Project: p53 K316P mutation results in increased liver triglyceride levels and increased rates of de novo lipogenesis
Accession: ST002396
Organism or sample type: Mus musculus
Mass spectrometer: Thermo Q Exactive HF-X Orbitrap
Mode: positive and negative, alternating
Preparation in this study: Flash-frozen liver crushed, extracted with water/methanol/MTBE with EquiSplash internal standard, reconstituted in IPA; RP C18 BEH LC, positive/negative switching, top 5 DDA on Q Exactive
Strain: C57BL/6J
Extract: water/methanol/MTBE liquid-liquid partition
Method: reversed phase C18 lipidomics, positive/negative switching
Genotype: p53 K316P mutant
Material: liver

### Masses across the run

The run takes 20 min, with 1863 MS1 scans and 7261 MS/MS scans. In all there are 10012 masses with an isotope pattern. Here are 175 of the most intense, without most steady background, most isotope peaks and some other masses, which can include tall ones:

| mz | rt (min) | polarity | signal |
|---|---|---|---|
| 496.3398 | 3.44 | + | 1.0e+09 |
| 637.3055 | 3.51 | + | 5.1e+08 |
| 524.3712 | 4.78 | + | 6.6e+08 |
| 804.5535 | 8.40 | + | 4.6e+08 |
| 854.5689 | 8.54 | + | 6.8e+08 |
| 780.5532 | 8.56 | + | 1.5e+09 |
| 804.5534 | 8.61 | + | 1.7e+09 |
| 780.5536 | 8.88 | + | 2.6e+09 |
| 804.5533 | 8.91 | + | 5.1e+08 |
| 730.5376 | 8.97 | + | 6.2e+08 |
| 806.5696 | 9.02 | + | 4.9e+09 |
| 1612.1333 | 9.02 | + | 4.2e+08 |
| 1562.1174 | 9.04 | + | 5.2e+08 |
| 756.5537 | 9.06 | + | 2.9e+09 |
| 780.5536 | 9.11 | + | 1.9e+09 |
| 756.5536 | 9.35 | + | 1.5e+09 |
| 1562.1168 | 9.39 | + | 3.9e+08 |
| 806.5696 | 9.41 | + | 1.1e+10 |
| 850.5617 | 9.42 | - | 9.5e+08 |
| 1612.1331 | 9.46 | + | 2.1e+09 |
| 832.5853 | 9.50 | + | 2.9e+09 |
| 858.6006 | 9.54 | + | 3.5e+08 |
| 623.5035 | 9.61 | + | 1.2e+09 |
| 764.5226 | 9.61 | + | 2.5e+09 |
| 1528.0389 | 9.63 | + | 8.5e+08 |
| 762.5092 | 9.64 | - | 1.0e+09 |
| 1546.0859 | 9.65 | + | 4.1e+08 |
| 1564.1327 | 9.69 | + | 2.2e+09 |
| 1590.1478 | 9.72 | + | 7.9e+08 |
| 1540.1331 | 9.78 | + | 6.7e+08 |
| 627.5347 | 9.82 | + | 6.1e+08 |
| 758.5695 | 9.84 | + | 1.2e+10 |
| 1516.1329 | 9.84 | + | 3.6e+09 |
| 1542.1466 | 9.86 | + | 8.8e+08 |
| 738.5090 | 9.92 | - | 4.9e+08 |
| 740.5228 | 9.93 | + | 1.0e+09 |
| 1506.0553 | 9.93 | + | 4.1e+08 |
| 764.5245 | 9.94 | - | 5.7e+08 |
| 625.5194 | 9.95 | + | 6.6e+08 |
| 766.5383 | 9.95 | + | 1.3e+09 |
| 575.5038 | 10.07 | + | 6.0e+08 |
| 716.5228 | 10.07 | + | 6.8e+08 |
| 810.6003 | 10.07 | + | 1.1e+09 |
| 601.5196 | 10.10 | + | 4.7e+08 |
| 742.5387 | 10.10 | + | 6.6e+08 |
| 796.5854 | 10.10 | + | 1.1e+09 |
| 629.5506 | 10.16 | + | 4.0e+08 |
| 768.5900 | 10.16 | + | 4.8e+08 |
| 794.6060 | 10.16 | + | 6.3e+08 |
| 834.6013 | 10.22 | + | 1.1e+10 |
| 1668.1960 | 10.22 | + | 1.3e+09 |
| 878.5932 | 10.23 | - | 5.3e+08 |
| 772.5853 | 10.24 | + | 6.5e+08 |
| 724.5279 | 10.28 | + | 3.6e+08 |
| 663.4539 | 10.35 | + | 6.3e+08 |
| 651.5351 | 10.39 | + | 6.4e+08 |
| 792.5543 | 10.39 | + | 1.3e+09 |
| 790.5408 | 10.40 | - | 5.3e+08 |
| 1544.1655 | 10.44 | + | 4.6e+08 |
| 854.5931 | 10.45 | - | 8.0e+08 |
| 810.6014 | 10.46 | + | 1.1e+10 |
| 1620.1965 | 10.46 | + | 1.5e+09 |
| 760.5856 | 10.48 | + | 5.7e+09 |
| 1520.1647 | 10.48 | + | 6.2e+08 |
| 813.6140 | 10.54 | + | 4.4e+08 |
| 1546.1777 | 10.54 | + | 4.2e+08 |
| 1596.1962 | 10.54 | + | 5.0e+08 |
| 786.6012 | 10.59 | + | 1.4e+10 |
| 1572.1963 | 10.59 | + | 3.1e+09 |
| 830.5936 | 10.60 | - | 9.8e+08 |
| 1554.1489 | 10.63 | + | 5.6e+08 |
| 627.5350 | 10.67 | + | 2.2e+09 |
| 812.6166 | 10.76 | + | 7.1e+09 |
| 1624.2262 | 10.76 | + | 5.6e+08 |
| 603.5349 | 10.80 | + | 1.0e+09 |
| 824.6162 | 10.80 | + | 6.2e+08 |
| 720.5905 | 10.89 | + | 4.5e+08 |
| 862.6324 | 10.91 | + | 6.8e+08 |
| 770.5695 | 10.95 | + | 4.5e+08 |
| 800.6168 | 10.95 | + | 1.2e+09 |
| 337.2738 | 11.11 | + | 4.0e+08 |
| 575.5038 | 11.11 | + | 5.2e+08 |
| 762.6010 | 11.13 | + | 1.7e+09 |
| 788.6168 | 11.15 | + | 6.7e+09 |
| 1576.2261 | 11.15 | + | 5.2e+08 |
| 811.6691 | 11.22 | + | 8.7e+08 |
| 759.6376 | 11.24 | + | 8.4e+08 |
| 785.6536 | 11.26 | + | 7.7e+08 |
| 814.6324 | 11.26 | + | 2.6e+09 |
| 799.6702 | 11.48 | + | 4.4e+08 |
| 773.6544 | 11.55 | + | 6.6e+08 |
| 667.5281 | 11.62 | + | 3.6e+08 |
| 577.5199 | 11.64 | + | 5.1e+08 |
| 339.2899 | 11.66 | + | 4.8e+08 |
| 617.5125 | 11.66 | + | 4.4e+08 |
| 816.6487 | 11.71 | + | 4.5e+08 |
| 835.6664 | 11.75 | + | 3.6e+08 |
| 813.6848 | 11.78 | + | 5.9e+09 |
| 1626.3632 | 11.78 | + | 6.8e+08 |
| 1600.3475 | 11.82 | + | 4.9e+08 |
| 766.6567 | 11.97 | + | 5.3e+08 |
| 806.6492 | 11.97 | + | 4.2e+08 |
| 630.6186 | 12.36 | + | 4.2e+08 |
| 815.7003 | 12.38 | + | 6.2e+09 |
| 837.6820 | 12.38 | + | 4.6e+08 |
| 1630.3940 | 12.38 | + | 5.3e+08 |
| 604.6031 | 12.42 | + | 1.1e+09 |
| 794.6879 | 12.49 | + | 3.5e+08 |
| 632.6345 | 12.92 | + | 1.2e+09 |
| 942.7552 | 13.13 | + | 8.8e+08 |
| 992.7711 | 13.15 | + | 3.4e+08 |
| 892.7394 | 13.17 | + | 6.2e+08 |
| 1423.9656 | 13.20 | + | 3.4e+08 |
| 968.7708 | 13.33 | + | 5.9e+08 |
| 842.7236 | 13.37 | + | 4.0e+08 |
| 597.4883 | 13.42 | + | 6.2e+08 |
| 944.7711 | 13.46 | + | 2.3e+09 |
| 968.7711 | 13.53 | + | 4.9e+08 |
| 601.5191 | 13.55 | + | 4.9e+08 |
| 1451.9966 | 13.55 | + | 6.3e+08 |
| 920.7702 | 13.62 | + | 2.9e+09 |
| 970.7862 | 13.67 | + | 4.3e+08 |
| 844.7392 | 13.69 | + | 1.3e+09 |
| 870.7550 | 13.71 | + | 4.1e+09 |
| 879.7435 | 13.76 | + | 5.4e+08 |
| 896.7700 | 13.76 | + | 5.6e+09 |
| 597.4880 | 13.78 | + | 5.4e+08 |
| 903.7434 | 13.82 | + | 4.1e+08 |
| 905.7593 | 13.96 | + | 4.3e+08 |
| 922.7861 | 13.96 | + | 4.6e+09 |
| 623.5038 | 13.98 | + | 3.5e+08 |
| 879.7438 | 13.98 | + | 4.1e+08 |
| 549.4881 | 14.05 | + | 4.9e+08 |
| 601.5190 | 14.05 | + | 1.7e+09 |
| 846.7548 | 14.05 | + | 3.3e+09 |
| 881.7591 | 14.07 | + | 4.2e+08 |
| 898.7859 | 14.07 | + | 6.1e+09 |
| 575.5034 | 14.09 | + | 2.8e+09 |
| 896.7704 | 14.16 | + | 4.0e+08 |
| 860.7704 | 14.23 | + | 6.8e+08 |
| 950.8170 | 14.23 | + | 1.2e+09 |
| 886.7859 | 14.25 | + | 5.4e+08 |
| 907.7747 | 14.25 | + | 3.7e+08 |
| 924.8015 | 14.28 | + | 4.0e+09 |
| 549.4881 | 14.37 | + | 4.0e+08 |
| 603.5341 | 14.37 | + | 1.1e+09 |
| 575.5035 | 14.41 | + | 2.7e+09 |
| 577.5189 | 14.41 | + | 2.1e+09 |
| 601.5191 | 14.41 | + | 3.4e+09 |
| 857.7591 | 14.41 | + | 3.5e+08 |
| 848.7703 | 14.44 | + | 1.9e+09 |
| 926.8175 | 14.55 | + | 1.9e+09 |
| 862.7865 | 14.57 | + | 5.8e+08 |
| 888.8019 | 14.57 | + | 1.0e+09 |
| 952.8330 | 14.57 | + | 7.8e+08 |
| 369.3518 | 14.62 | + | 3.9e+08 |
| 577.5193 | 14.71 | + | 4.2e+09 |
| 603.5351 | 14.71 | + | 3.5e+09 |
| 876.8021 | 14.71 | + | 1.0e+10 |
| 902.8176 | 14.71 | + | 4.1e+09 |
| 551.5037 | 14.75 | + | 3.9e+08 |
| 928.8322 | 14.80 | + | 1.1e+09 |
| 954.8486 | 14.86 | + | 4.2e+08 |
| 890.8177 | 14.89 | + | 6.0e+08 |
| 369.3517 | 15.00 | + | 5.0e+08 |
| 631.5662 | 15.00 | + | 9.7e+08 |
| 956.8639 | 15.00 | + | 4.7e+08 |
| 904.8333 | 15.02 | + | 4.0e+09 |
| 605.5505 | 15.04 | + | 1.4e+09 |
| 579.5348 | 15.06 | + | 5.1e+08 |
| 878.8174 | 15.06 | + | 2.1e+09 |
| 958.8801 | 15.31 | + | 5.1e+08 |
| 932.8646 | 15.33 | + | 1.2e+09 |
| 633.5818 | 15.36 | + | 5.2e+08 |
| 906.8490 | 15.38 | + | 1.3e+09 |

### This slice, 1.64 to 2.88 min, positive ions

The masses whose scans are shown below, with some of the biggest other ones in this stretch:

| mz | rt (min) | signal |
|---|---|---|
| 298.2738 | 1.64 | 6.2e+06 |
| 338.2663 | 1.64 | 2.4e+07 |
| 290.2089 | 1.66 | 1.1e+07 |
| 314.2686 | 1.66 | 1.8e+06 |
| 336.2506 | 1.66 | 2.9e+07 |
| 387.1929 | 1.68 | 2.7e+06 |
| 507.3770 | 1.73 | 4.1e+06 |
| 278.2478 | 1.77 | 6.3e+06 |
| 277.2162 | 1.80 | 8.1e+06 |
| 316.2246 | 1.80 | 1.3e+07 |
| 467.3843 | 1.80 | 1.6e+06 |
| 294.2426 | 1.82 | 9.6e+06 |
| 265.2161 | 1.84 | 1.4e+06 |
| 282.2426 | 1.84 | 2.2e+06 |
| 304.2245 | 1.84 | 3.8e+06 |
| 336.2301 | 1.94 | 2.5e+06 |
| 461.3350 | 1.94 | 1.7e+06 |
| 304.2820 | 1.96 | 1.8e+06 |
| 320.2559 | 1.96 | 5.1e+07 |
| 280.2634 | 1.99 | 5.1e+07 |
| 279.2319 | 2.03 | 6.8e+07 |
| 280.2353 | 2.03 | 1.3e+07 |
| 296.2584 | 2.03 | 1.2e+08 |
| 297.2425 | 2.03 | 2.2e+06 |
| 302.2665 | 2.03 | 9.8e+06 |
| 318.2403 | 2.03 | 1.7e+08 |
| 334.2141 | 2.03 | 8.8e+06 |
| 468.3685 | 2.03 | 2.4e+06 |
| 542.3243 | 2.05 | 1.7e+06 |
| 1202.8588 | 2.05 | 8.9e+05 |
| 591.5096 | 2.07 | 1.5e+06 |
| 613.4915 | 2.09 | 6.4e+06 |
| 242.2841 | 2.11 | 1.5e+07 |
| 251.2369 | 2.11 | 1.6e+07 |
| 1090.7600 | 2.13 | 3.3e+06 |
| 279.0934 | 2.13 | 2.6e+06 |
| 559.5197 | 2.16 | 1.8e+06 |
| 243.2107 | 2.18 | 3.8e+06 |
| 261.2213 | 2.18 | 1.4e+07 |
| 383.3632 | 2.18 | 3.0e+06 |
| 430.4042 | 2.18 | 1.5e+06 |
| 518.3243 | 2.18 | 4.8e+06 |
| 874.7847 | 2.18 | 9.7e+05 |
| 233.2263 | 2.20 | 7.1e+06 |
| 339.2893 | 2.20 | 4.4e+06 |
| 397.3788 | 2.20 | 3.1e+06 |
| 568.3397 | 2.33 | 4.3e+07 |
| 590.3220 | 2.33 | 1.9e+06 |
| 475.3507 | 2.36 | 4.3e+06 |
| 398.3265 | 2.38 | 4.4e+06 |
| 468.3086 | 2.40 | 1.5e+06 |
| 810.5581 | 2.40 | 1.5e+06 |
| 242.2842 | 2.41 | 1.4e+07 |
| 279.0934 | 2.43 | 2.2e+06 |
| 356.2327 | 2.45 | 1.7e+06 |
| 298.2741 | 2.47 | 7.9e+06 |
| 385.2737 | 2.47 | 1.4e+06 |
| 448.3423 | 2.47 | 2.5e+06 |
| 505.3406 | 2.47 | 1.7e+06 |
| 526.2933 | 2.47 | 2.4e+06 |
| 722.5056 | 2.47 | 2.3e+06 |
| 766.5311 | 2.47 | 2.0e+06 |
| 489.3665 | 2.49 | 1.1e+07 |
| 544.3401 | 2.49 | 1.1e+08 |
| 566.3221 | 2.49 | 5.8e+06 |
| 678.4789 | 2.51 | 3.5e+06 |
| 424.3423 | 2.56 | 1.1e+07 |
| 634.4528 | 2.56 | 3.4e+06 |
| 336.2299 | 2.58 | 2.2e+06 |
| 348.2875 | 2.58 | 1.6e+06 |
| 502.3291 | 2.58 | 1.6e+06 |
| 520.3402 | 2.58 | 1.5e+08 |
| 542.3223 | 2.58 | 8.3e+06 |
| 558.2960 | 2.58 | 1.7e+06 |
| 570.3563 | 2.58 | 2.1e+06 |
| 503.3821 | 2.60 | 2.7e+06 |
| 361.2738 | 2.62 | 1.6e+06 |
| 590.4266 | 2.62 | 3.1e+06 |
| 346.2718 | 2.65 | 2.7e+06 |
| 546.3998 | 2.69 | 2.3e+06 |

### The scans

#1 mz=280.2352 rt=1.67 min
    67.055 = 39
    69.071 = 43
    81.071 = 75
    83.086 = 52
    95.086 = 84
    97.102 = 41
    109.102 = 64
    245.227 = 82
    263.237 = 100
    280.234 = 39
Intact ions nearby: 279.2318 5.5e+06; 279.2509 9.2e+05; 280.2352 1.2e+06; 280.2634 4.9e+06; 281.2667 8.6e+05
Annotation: The ion is C18H31O2+. What was isolated is the M+1 isotope of that ion. The spectrum may be mixed.

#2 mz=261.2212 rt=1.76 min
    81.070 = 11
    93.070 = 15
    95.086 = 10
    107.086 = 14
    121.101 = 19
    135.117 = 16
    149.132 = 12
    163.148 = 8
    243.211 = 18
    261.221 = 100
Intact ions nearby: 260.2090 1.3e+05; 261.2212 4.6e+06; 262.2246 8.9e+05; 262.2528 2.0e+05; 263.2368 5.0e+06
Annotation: The ion is C18H29O+.
Annotated peaks: m/z 81.070 C6H9+ (loss of C12H20O); m/z 93.070 C7H9+ (loss of C11H20O); m/z 95.086 C7H11+ (loss of C11H18O); m/z 107.086 C8H11+ (loss of C10H18O); m/z 121.101 C9H13+ (loss of C9H16O); m/z 135.117 C10H15+ (loss of C8H14O); m/z 149.132 C11H17+ (loss of C7H12O); m/z 163.148 C12H19+ (loss of C6H10O); m/z 243.211 C18H27+ (loss of H2O); m/z 261.221 precursor

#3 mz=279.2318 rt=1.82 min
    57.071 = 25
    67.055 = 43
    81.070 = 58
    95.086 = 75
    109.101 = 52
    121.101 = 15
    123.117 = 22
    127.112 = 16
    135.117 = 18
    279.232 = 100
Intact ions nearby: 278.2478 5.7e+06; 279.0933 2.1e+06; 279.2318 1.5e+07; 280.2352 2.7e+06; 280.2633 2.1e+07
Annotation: The ion is C18H31O2+.
Annotated peaks: m/z 57.071 C4H9+; m/z 67.055 C5H7+; m/z 81.070 C6H9+ (loss of C12H22O2); m/z 95.086 C7H11+ (loss of C11H20O2); m/z 109.101 C8H13+ (loss of C10H18O2); m/z 121.101 C9H13+ (loss of C9H18O2); m/z 123.117 C9H15+ (loss of C9H16O2); m/z 127.112 C8H15O+ (loss of C10H16O); m/z 135.117 C10H15+ (loss of C8H16O2); m/z 279.232 precursor

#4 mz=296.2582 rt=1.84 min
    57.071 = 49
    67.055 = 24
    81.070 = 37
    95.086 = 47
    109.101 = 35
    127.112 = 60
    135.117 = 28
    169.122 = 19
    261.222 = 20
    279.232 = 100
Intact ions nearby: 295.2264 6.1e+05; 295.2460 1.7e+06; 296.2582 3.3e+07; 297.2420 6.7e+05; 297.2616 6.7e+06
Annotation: The ion is C18H34NO2+.
Annotated peaks: m/z 57.071 C4H9+; m/z 67.055 C5H7+; m/z 81.070 C6H9+; m/z 95.086 C7H11+; m/z 109.101 C8H13+ (loss of C10H21NO2); m/z 127.112 C8H15O+ (loss of C10H19NO); m/z 135.117 C10H15+ (loss of C8H19NO2); m/z 169.122 C10H17O2+ (loss of C8H17N); m/z 261.222 C18H29O+ (loss of H2O + NH3); m/z 279.232 C18H31O2+ (loss of NH3)

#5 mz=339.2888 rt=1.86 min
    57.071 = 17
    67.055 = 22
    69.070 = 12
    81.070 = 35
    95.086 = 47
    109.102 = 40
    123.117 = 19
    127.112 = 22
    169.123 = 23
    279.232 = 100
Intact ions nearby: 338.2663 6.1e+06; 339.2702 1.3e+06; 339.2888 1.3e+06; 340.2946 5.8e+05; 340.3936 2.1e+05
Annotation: Likely formula C21H38O3 ([M+H]+, ion C21H39O3+).
Annotated peaks: m/z 57.071 C4H9+; m/z 67.055 C5H7+; m/z 69.070 C5H9+; m/z 81.070 C6H9+; m/z 95.086 C7H11+; m/z 109.102 C8H13+; m/z 123.117 C9H15+; m/z 127.112 C8H15O+; m/z 169.123 C10H17O2+ (loss of C11H22O); m/z 279.232 C18H31O2+ (loss of C3H8O)

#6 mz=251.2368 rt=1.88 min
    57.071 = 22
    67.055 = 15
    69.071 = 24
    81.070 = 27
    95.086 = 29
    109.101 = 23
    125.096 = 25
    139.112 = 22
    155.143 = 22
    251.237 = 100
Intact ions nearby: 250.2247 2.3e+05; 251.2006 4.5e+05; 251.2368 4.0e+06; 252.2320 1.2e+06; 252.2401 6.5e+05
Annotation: The ion is C17H31O+.
Annotated peaks: m/z 57.071 C4H9+ (loss of C13H22O); m/z 67.055 C5H7+ (loss of C12H24O); m/z 69.071 C5H9+ (loss of C12H22O); m/z 81.070 C6H9+ (loss of C11H22O); m/z 95.086 C7H11+ (loss of C10H20O); m/z 109.101 C8H13+ (loss of C9H18O); m/z 125.096 C8H13O+ (loss of C9H18); m/z 139.112 C9H15O+ (loss of C8H16); m/z 155.143 C10H19O+ (loss of C7H12); m/z 251.237 precursor

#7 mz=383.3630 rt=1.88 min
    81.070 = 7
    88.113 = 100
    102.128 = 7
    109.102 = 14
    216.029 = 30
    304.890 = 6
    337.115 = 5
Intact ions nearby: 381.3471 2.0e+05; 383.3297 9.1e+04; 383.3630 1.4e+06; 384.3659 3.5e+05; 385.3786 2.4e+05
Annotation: Tentative composition C23H47N2O2+.
Annotated peaks: m/z 81.070 C6H9+; m/z 88.113 C5H14N+; m/z 102.128 C6H16N+; m/z 109.102 C8H13+

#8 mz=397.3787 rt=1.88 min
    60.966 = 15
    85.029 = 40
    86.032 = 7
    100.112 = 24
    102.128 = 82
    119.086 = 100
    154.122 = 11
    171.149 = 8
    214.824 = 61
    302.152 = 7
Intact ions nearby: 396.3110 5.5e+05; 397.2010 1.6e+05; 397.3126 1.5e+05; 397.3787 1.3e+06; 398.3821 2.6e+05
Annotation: The ion is C24H49N2O2+.
Annotated peaks: m/z 85.029 C4H5O2+; m/z 100.112 C6H14N+; m/z 102.128 C6H16N+; m/z 119.086 C9H11+; m/z 154.122 C9H16NO+

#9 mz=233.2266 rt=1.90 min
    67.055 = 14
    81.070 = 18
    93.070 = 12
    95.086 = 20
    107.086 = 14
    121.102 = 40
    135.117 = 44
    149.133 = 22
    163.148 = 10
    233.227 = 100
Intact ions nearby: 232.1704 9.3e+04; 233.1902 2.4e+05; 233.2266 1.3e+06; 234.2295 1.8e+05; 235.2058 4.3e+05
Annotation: The ion is C17H29+.
Annotated peaks: m/z 67.055 C5H7+ (loss of C12H22); m/z 81.070 C6H9+ (loss of C11H20); m/z 93.070 C7H9+ (loss of C10H20); m/z 95.086 C7H11+ (loss of C10H18); m/z 107.086 C8H11+ (loss of C9H18); m/z 121.102 C9H13+ (loss of C8H16); m/z 135.117 C10H15+ (loss of C7H14); m/z 149.133 C11H17+ (loss of C6H12); m/z 163.148 C12H19+ (loss of C5H10); m/z 233.227 precursor

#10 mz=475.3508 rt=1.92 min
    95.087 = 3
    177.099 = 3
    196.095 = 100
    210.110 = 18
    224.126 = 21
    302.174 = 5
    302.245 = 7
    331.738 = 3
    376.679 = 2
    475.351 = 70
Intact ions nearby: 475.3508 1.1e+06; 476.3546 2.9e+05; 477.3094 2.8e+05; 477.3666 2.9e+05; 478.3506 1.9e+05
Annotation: Candidate ion formulas, none certain: C26H48N2NaO4+ 0.09.

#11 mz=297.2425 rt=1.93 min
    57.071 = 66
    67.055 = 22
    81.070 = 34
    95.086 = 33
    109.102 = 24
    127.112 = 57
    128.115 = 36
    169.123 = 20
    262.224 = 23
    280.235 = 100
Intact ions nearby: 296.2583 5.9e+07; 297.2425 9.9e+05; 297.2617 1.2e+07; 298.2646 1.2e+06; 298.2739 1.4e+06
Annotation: The ion is C18H33O3+. A better scan would help confirm this. The spectrum may be mixed.
Annotated peaks: m/z 57.071 C4H9+; m/z 67.055 C5H7+; m/z 81.070 C6H9+; m/z 95.086 C7H11+; m/z 109.102 C8H13+ (loss of C10H20O3); m/z 127.112 C8H15O+ (loss of C10H18O2); m/z 169.123 C10H17O2+ (loss of C8H16O)

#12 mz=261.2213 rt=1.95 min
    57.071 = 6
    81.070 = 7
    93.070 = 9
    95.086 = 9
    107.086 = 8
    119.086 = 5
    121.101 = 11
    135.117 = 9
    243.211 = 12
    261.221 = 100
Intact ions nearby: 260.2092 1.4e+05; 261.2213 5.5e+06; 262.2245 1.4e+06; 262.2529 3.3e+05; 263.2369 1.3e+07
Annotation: The ion is C18H29O+.
Annotated peaks: m/z 57.071 C4H9+; m/z 81.070 C6H9+ (loss of C12H20O); m/z 93.070 C7H9+ (loss of C11H20O); m/z 95.086 C7H11+ (loss of C11H18O); m/z 107.086 C8H11+ (loss of C10H18O); m/z 119.086 C9H11+ (loss of C9H18O); m/z 121.101 C9H13+ (loss of C9H16O); m/z 135.117 C10H15+ (loss of C8H14O); m/z 243.211 C18H27+ (loss of H2O); m/z 261.221 precursor

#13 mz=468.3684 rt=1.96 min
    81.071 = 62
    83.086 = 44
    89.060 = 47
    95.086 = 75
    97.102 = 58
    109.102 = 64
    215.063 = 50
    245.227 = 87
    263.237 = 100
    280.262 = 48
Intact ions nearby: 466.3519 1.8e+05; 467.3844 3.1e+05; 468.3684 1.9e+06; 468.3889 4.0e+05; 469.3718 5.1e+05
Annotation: Tentative composition C27H50NO5+.
Annotated peaks: m/z 81.071 C6H9+; m/z 83.086 C6H11+; m/z 95.086 C7H11+; m/z 97.102 C7H13+; m/z 109.102 C8H13+; m/z 245.227 C18H29+; m/z 263.237 C18H31O+
Candidates for C27H49NO5 [M+H]+, with the chance of each: Panclicin E, CCCCCCCCCCCCC1C(=O)OC1CC(CCCCCCC)OC(=O)CNC=O 0.04; CCCCCCC(O)CC=CCCCCCCCC(=O)NC(=O)CCCCCCCC(=O)O (in silico) 0.04; CCCCCCCCCCCCCC(CC1OC(=O)C1CCCCCC)OC(=O)CNC=O 0.03; something else 0.89

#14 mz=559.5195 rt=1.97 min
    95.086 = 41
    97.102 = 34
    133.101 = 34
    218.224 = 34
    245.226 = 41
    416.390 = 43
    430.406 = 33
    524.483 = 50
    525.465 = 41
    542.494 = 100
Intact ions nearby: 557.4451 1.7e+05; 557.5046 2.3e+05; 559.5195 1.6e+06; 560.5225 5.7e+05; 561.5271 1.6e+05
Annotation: Tentative composition C36H67N2O2+.
Annotated peaks: m/z 95.086 C7H11+; m/z 97.102 C7H13+; m/z 133.101 C10H13+; m/z 245.226 C18H29+; m/z 416.390 C28H50NO+ (loss of C8H17NO); m/z 430.406 C29H52NO+ (loss of C7H15NO); m/z 524.483 C36H62NO+ (loss of H2O + NH3); m/z 542.494 C36H64NO2+ (loss of NH3)

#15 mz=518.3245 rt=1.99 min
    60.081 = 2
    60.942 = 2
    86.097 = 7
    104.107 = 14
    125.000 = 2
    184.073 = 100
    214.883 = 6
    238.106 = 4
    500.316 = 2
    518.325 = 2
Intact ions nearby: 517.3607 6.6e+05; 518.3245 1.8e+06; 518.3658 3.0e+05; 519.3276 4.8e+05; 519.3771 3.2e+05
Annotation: lysophosphatidylcholine; LPC 18:3; C26H48NO7P; [M+H]+.
Annotated peaks: m/z 86.097 C5H12N+; m/z 104.107 C5H14NO+; m/z 184.073 C5H15NO4P+; m/z 518.325 precursor

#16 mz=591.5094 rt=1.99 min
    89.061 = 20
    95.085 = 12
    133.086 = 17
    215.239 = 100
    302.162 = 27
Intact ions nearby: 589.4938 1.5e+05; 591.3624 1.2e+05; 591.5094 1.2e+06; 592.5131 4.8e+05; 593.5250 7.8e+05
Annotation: Low-mass fragments fit 133.086 C6H13O3+, 95.085 C7H11+, 89.061 C4H9O2+. Possible markers: 133.086 (polyethylene glycol unit), 89.061 (polyethylene glycol unit).

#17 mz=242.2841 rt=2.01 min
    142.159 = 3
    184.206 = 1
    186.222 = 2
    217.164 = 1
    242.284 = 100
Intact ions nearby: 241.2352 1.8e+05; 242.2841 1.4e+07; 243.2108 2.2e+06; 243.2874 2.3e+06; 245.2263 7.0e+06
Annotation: [M]+ of C16H36N; probably Tetrabutylammonium, CCCC[N+](CCCC)(CCCC)CCCC or a near isomer.
Annotated peaks: m/z 142.159 C9H20N+ (loss of C7H16); m/z 184.206 C12H26N+ (loss of C4H10); m/z 186.222 C12H28N+ (loss of C4H8); m/z 242.284 precursor
Candidates for C16H36N [M]+, with the chance of each: Tetrabutylammonium, CCCC[N+](CCCC)(CCCC)CCCC 0.48; something else 0.52

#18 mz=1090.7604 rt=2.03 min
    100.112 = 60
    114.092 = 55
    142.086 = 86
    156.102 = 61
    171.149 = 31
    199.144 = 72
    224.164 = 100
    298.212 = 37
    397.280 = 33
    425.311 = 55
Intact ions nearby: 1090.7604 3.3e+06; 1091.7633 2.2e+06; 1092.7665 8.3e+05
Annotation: Likely formula C55H99N11O11 ([M+H]+, ion C55H100N11O11+).
Annotated peaks: m/z 100.112 C6H14N+; m/z 114.092 C6H12NO+; m/z 142.086 C7H12NO2+; m/z 156.102 C8H14NO2+; m/z 171.149 C9H19N2O+; m/z 199.144 C10H19N2O2+; m/z 224.164 C11H20N4O+•
Candidates for C55H99N11O11 [M+H]+, with the chance of each: CCC1NC(=O)CN(C)C(=O)C(C(C)C)N(C)C(=O)C(CC(C)C)N(C)C(=O)C(CC(C)C)N(C)C(=O)C(C)NC(=O)C(C)NC(=O)C(CC(C)C)N(C)C(=O)C(C(C)C)NC(=O)C(CC(C)C)N(C)C(=O)CN(C)C1=O 0.17; something else 0.83

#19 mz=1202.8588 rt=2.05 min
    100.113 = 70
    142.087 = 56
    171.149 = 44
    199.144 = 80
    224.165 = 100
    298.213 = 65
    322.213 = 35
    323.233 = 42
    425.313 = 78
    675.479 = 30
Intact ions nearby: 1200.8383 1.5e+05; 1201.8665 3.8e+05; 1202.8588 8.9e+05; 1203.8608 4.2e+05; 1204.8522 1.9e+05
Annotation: Low-mass fragments fit 142.087 C7H12NO2+, 100.113 C6H14N+.

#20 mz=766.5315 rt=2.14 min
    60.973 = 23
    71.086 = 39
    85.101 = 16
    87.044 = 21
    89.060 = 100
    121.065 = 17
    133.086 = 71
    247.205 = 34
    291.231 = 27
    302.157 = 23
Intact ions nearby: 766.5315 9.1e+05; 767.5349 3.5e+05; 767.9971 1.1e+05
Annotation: [M+NH4]+ of C39H72O13; a weak lead is CCCCCCCCCc1ccc(OCCOCCOCCOCCOCCOCCOCCOCCOCCOCCOCCOCCO)cc1 or something close to it.
Annotated peaks: m/z 71.086 C5H11+; m/z 85.101 C6H13+; m/z 87.044 C4H7O2+; m/z 89.060 C4H9O2+; m/z 121.065 C8H9O+; m/z 133.086 C6H13O3+
Candidates for C39H72O13 [M+NH4]+, with the chance of each: CCCCCCCCCc1ccc(OCCOCCOCCOCCOCCOCCOCCOCCOCCOCCOCCOCCO)cc1 0.34; CCCCCCC(C)(C)c1ccc(OCCOCCOCCOCCOCCOCCOCCOCCOCCOCCOCCOCCO)cc1 0.10; CCC(C)CCC(CC)c1ccc(OCCOCCOCCOCCOCCOCCOCCOCCOCCOCCOCCOCCO)cc1 0.06; CCCCC(CCCC)c1ccc(OCCOCCOCCOCCOCCOCCOCCOCCOCCOCCOCCOCCO)cc1 0.03; something else 0.47

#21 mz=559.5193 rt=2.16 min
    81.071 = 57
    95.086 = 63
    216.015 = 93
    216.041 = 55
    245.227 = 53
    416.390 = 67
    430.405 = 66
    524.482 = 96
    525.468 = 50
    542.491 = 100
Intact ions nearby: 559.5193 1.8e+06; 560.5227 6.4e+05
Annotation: Losses from the precursor: H2O + NH3 to 524.482. Low-mass fragments fit 95.086 C7H11+, 81.071 C6H9+.

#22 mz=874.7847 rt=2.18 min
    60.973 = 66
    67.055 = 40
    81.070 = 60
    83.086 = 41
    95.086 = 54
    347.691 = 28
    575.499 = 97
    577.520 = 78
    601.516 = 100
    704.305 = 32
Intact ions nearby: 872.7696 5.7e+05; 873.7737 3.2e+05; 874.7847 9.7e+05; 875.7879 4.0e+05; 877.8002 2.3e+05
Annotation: The ion is C55H104NO6+.

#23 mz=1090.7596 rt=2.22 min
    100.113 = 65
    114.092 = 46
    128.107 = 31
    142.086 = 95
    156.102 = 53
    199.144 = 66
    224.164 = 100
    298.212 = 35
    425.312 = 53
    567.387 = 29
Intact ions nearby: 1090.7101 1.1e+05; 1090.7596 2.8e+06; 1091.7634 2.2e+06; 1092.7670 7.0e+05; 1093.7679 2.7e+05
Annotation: Likely formula C55H99N11O11 ([M+H]+, ion C55H100N11O11+).
Annotated peaks: m/z 100.113 C6H14N+; m/z 114.092 C6H12NO+; m/z 128.107 C7H14NO+; m/z 142.086 C7H12NO2+; m/z 156.102 C8H14NO2+; m/z 199.144 C10H19N2O2+; m/z 224.164 C13H22NO2+
Candidates for C55H99N11O11 [M+H]+, with the chance of each: CCC1NC(=O)CN(C)C(=O)C(C(C)C)N(C)C(=O)C(CC(C)C)N(C)C(=O)C(CC(C)C)N(C)C(=O)C(C)NC(=O)C(C)NC(=O)C(CC(C)C)N(C)C(=O)C(C(C)C)NC(=O)C(CC(C)C)N(C)C(=O)CN(C)C1=O 0.17; something else 0.83

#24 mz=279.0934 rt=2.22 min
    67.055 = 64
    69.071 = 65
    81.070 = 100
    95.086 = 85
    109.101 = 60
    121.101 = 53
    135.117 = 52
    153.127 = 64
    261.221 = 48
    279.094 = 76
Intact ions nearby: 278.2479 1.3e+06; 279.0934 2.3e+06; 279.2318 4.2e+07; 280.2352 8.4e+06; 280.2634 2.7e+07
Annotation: The ion is C18H16OP+. The spectrum may be mixed.

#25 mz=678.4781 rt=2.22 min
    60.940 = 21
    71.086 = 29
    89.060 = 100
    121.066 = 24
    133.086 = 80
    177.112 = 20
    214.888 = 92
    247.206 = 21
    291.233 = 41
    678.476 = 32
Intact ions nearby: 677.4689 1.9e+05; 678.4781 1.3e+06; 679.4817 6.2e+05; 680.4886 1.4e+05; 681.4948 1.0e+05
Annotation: Likely formula C35H64O11 ([M+NH4]+, ion C35H68NO11+). Class: Phenol ethers.
Annotated peaks: m/z 71.086 C5H11+; m/z 89.060 C4H9O2+; m/z 121.066 C8H9O+; m/z 133.086 C6H13O3+; m/z 177.112 C8H17O4+; m/z 247.206 C17H27O+; m/z 291.233 C19H31O2+; m/z 678.476 precursor
Candidates for C35H64O11 [M+NH4]+, with the chance of each: CCCCCCCCCc1ccc(OCCOCCOCCOCCOCCOCCOCCOCCOCCOCCO)cc1 0.29; CCCCCCC(C)(C)c1ccc(OCCOCCOCCOCCOCCOCCOCCOCCOCCOCCO)cc1 0.14; CC(C)C(C)CC(C)(C)c1ccc(OCCOCCOCCOCCOCCOCCOCCOCCOCCOCCO)cc1 0.06; CC(C)CCCCCCc1ccc(OCCOCCOCCOCCOCCOCCOCCOCCOCCOCCO)cc1 0.03; something else 0.48

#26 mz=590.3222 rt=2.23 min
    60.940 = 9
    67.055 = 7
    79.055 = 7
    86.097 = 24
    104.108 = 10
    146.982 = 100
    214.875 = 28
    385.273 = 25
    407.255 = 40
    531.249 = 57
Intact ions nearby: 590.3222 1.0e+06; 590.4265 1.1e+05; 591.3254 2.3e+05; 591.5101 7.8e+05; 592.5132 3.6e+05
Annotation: Tentatively the lipid LPC 22:6 (C30H50NO7P, [M+Na]+).
Annotated peaks: m/z 67.055 C5H7+; m/z 79.055 C6H7+; m/z 86.097 C5H12N+; m/z 104.108 C5H14NO+; m/z 146.982 C2H5NaO4P+; m/z 407.255 C18H41NaO6P+ (loss of C12H9NO); m/z 531.249 C27H41NaO7P+ (loss of C3H9N)

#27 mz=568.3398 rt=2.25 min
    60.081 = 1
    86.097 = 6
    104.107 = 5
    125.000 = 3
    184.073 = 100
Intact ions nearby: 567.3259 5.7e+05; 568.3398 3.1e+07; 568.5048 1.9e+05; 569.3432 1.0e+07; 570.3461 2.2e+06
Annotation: Elutes with scan 26, and together they fit one molecule, C30H50NO7P, as [M+Na]+ there and [M+H]+ here. LPC 22:6, C30H50NO7P, [M+H]+; lysophosphatidylcholine by its class-specific fragments. Double-bond position and branching are not determined.
Annotated peaks: m/z 86.097 C5H12N+; m/z 104.107 C5H14NO+; m/z 184.073 C5H15NO4P+

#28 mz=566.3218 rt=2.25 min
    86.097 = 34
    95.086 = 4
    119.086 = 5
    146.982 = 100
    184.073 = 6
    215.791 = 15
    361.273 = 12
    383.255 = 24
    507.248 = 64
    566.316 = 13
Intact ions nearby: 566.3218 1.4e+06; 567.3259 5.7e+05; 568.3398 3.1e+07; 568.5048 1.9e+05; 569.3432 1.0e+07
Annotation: Likely formula C28H50NO7P ([M+Na]+, ion C28H50NNaO7P+).
Annotated peaks: m/z 86.097 C5H12N+; m/z 95.086 C7H11+; m/z 119.086 C9H11+; m/z 146.982 C2H5NaO4P+; m/z 361.273 C21H38NaO3+; m/z 507.248 C25H41NaO7P+ (loss of C3H9N)

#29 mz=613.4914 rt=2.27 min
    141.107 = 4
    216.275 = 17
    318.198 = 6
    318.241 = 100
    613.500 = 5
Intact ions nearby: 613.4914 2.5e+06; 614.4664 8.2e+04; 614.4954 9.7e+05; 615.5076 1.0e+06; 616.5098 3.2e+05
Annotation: This mass peaks at the same time as that of scan 4, and together they fit one molecule, C18H33NO2, as [M+H]+ there and [2M+Na]+ here. So this ion is probably C36H66N2NaO4+.
Annotated peaks: m/z 318.241 C18H33NNaO2+; m/z 613.500 precursor

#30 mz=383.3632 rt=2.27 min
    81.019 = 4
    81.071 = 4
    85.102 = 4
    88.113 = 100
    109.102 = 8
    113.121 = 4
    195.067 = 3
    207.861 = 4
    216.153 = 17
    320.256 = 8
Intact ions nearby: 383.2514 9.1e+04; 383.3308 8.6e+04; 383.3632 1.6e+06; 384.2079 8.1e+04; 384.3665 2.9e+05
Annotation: Tentative composition C23H47N2O2+. A better scan would help confirm this.
Annotated peaks: m/z 81.071 C6H9+; m/z 88.113 C5H14N+; m/z 109.102 C8H13+

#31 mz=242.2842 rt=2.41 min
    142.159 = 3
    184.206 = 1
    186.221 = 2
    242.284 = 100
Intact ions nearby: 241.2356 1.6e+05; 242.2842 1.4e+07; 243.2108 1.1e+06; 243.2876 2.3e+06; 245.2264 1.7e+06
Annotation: [M]+ of C16H36N; probably Tetrabutylammonium, CCCC[N+](CCCC)(CCCC)CCCC or a near isomer.
Annotated peaks: m/z 142.159 C9H20N+ (loss of C7H16); m/z 184.206 C12H26N+ (loss of C4H10); m/z 186.221 C12H28N+ (loss of C4H8); m/z 242.284 precursor
Candidates for C16H36N [M]+, with the chance of each: Tetrabutylammonium, CCCC[N+](CCCC)(CCCC)CCCC 0.48; something else 0.52

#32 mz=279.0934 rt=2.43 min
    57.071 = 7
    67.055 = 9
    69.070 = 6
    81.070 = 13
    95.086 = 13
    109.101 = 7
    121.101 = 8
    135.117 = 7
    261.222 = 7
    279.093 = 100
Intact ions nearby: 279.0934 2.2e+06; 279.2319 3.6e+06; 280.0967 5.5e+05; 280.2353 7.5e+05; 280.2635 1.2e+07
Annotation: The ion is C18H16OP+. The spectrum may be mixed.

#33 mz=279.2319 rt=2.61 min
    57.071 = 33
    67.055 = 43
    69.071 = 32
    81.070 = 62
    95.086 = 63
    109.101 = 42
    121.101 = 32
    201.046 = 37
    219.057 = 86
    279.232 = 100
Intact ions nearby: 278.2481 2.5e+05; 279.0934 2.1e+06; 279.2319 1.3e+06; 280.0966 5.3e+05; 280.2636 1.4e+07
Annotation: This mass peaks at the same time as that of scan 4, and together they fit one molecule, C18H33NO2, as [M+H]+ there and [M+H-NH3]+ here. So this ion is probably C18H31O2+.
Annotated peaks: m/z 57.071 C4H9+; m/z 67.055 C5H7+; m/z 69.071 C5H9+; m/z 81.070 C6H9+ (loss of C12H22O2); m/z 95.086 C7H11+ (loss of C11H20O2); m/z 109.101 C8H13+ (loss of C10H18O2); m/z 121.101 C9H13+ (loss of C9H18O2); m/z 279.232 precursor

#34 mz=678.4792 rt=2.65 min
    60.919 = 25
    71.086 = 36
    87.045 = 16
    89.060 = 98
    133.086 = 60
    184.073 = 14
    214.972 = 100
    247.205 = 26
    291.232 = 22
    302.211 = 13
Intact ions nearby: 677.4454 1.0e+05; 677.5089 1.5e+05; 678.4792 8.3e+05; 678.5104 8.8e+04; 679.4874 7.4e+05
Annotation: Low-mass fragments fit 133.086 C6H13O3+, 89.060 C4H9O2+, 87.045 C4H7O2+, 71.086 C5H11+. Possible markers: 133.086 (polyethylene glycol unit), 89.060 (polyethylene glycol unit).

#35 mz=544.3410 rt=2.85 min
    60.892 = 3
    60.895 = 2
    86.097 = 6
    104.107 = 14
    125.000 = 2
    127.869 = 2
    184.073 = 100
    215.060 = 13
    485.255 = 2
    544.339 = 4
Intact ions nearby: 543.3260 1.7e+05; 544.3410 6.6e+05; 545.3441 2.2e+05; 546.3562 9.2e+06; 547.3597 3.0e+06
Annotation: This mass peaks at the same time as that of scan 28, and the two masses fit one molecule, C28H50NO7P, as [M+Na]+ there and [M+H]+ here. [M+H]+ of LPC 20:4, C28H50NO7P (rule-based lipid annotation).
Annotated peaks: m/z 86.097 C5H12N+; m/z 104.107 C5H14NO+; m/z 184.073 C5H15NO4P+; m/z 544.339 precursor

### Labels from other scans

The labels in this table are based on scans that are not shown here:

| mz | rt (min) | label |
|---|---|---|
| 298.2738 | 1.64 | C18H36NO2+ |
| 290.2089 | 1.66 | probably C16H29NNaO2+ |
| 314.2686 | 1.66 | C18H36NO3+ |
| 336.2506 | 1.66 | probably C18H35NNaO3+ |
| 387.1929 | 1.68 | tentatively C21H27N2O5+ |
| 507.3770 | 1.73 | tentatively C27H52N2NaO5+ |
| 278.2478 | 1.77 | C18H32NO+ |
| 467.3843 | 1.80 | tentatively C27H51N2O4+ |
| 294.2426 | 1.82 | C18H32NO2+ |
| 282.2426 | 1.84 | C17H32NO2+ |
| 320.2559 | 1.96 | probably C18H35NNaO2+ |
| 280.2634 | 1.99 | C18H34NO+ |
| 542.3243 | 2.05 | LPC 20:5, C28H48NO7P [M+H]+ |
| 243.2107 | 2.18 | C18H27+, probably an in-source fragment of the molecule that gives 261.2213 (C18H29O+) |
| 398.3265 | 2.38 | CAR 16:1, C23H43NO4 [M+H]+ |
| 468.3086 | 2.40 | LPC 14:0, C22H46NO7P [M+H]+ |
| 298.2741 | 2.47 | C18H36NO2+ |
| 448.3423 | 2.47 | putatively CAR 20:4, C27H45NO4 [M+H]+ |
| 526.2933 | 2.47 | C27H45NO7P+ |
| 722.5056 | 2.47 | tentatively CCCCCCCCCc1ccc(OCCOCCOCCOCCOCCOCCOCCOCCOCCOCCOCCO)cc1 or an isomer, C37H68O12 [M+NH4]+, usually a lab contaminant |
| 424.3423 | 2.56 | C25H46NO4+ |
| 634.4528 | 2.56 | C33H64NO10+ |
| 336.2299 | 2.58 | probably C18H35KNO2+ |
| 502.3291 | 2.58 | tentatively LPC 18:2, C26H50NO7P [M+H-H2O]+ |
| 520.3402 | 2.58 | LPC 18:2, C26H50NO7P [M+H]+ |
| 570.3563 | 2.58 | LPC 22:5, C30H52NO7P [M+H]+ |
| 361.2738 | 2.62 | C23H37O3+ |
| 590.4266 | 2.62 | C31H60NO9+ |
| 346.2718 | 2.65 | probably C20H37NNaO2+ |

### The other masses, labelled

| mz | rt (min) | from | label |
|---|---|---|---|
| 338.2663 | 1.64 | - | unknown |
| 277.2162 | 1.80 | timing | probably [M+H-NH3]+ of the molecule that gives 294.2426 (C18H31NO2) |
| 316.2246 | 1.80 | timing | probably [M+Na]+ of the molecule that gives 294.2426 (C18H31NO2) |
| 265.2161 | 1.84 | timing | probably [M+H-NH3]+ of the molecule that gives 282.2426 (C17H31NO2) |
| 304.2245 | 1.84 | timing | probably [M+Na]+ of the molecule that gives 282.2426 (C17H31NO2) |
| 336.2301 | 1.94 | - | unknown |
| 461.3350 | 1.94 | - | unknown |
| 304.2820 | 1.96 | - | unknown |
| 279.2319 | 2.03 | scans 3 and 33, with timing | probably [M+H-NH3]+ of the molecule that gives 296.2584 (C18H33NO2) |
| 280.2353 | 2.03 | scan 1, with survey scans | probably an isotope peak of 279.2319 |
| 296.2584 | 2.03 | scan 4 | C18H34NO2+, which with 318.2403, 334.2141, 613.4915 and 279.2319 fits [M+H]+ of C18H33NO2 |
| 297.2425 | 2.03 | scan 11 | probably C18H33O3+ (the spectrum may be mixed) |
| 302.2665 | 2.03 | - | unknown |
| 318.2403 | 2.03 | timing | probably [M+Na]+ of the molecule that gives 296.2584 (C18H33NO2) |
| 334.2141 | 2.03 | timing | probably [M+K]+ of the molecule that gives 296.2584 (C18H33NO2) |
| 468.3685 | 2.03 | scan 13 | tentatively C27H50NO5+ |
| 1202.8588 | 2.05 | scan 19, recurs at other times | unknown (perhaps background, or a peak's tail) |
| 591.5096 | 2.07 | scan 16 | unknown |
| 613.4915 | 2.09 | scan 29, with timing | probably [2M+Na]+ of the molecule that gives 296.2584 (C18H33NO2) |
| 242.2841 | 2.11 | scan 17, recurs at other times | likely Tetrabutylammonium or an isomer, C16H36N [M]+, usually a lab contaminant (perhaps background, or a peak's tail) |
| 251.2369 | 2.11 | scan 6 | C17H31O+ |
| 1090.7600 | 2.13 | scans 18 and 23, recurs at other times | probably C55H99N11O11 [M+H]+ (perhaps background, or a peak's tail) |
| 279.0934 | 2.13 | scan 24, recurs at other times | probably C18H16OP+ (the spectrum may be mixed) (perhaps background, or a peak's tail) |
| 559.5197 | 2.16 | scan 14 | tentatively C36H67N2O2+ |
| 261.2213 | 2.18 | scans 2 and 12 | C18H29O+ |
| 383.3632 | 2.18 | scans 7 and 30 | tentatively C23H47N2O2+ |
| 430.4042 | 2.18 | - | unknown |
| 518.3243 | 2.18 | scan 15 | LPC 18:3, C26H48NO7P [M+H]+ |
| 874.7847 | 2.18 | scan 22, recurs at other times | probably C55H104NO6+ (perhaps background, or a peak's tail) |
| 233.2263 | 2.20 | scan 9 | C17H29+ |
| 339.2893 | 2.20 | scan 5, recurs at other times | probably C21H38O3 [M+H]+ (perhaps background, or a peak's tail) |
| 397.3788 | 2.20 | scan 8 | C24H49N2O2+ |
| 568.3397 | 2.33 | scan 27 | LPC 22:6, C30H50NO7P [M+H]+ |
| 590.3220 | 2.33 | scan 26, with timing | probably [M+Na]+ of the molecule that gives 568.3397 (LPC 22:6) |
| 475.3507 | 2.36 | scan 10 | unknown |
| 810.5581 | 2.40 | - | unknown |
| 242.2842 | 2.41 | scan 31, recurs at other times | likely Tetrabutylammonium or an isomer, C16H36N [M]+, usually a lab contaminant (perhaps background, or a peak's tail) |
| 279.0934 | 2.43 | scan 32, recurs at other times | probably C18H16OP+ (the spectrum may be mixed) (perhaps background, or a peak's tail) |
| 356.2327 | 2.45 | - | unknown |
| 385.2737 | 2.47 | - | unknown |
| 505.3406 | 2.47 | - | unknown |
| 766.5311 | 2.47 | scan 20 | tentatively CCCCCCCCCc1ccc(OCCOCCOCCOCCOCCOCCOCCOCCOCCOCCOCCOCCO)cc1 or an isomer, C39H72O13 [M+NH4]+, usually a lab contaminant |
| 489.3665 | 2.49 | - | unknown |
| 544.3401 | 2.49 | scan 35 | LPC 20:4, C28H50NO7P [M+H]+ |
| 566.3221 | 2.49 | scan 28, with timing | probably [M+Na]+ of the molecule that gives 544.3401 (LPC 20:4) |
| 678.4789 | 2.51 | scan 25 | probably C35H64O11 [M+NH4]+ |
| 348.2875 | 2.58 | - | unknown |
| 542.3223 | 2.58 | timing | probably [M+Na]+ of the molecule that gives 520.3402 (LPC 18:2) |
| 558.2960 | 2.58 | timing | probably [M+K]+ of the molecule that gives 520.3402 (LPC 18:2) |
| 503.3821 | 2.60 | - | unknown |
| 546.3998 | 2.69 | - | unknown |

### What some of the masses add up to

- At 1.82 min, 3 masses probably come from one molecule, C18H31NO2: 294.2426 [M+H]+, 316.2246 [M+Na]+ and 277.2162 [M+H-NH3]+.
- At 1.84 min, 3 masses probably come from one molecule, C17H31NO2: 282.2426 [M+H]+, 304.2245 [M+Na]+ and 265.2161 [M+H-NH3]+.
- At 2.03 min, 5 masses probably come from one molecule, C18H33NO2: 296.2584 [M+H]+, 318.2403 [M+Na]+, 334.2141 [M+K]+, 613.4915 [2M+Na]+ and 279.2319 [M+H-NH3]+.
- At 2.33 min, 2 masses probably come from one molecule, LPC 22:6 (C30H50NO7P): 568.3397 [M+H]+ and 590.3220 [M+Na]+.
- At 2.49 min, 2 masses probably come from one molecule, LPC 20:4 (C28H50NO7P): 544.3401 [M+H]+ and 566.3221 [M+Na]+.
- At 2.58 min, 3 masses probably come from one molecule, LPC 18:2 (C26H50NO7P): 520.3402 [M+H]+, 542.3223 [M+Na]+ and 558.2960 [M+K]+.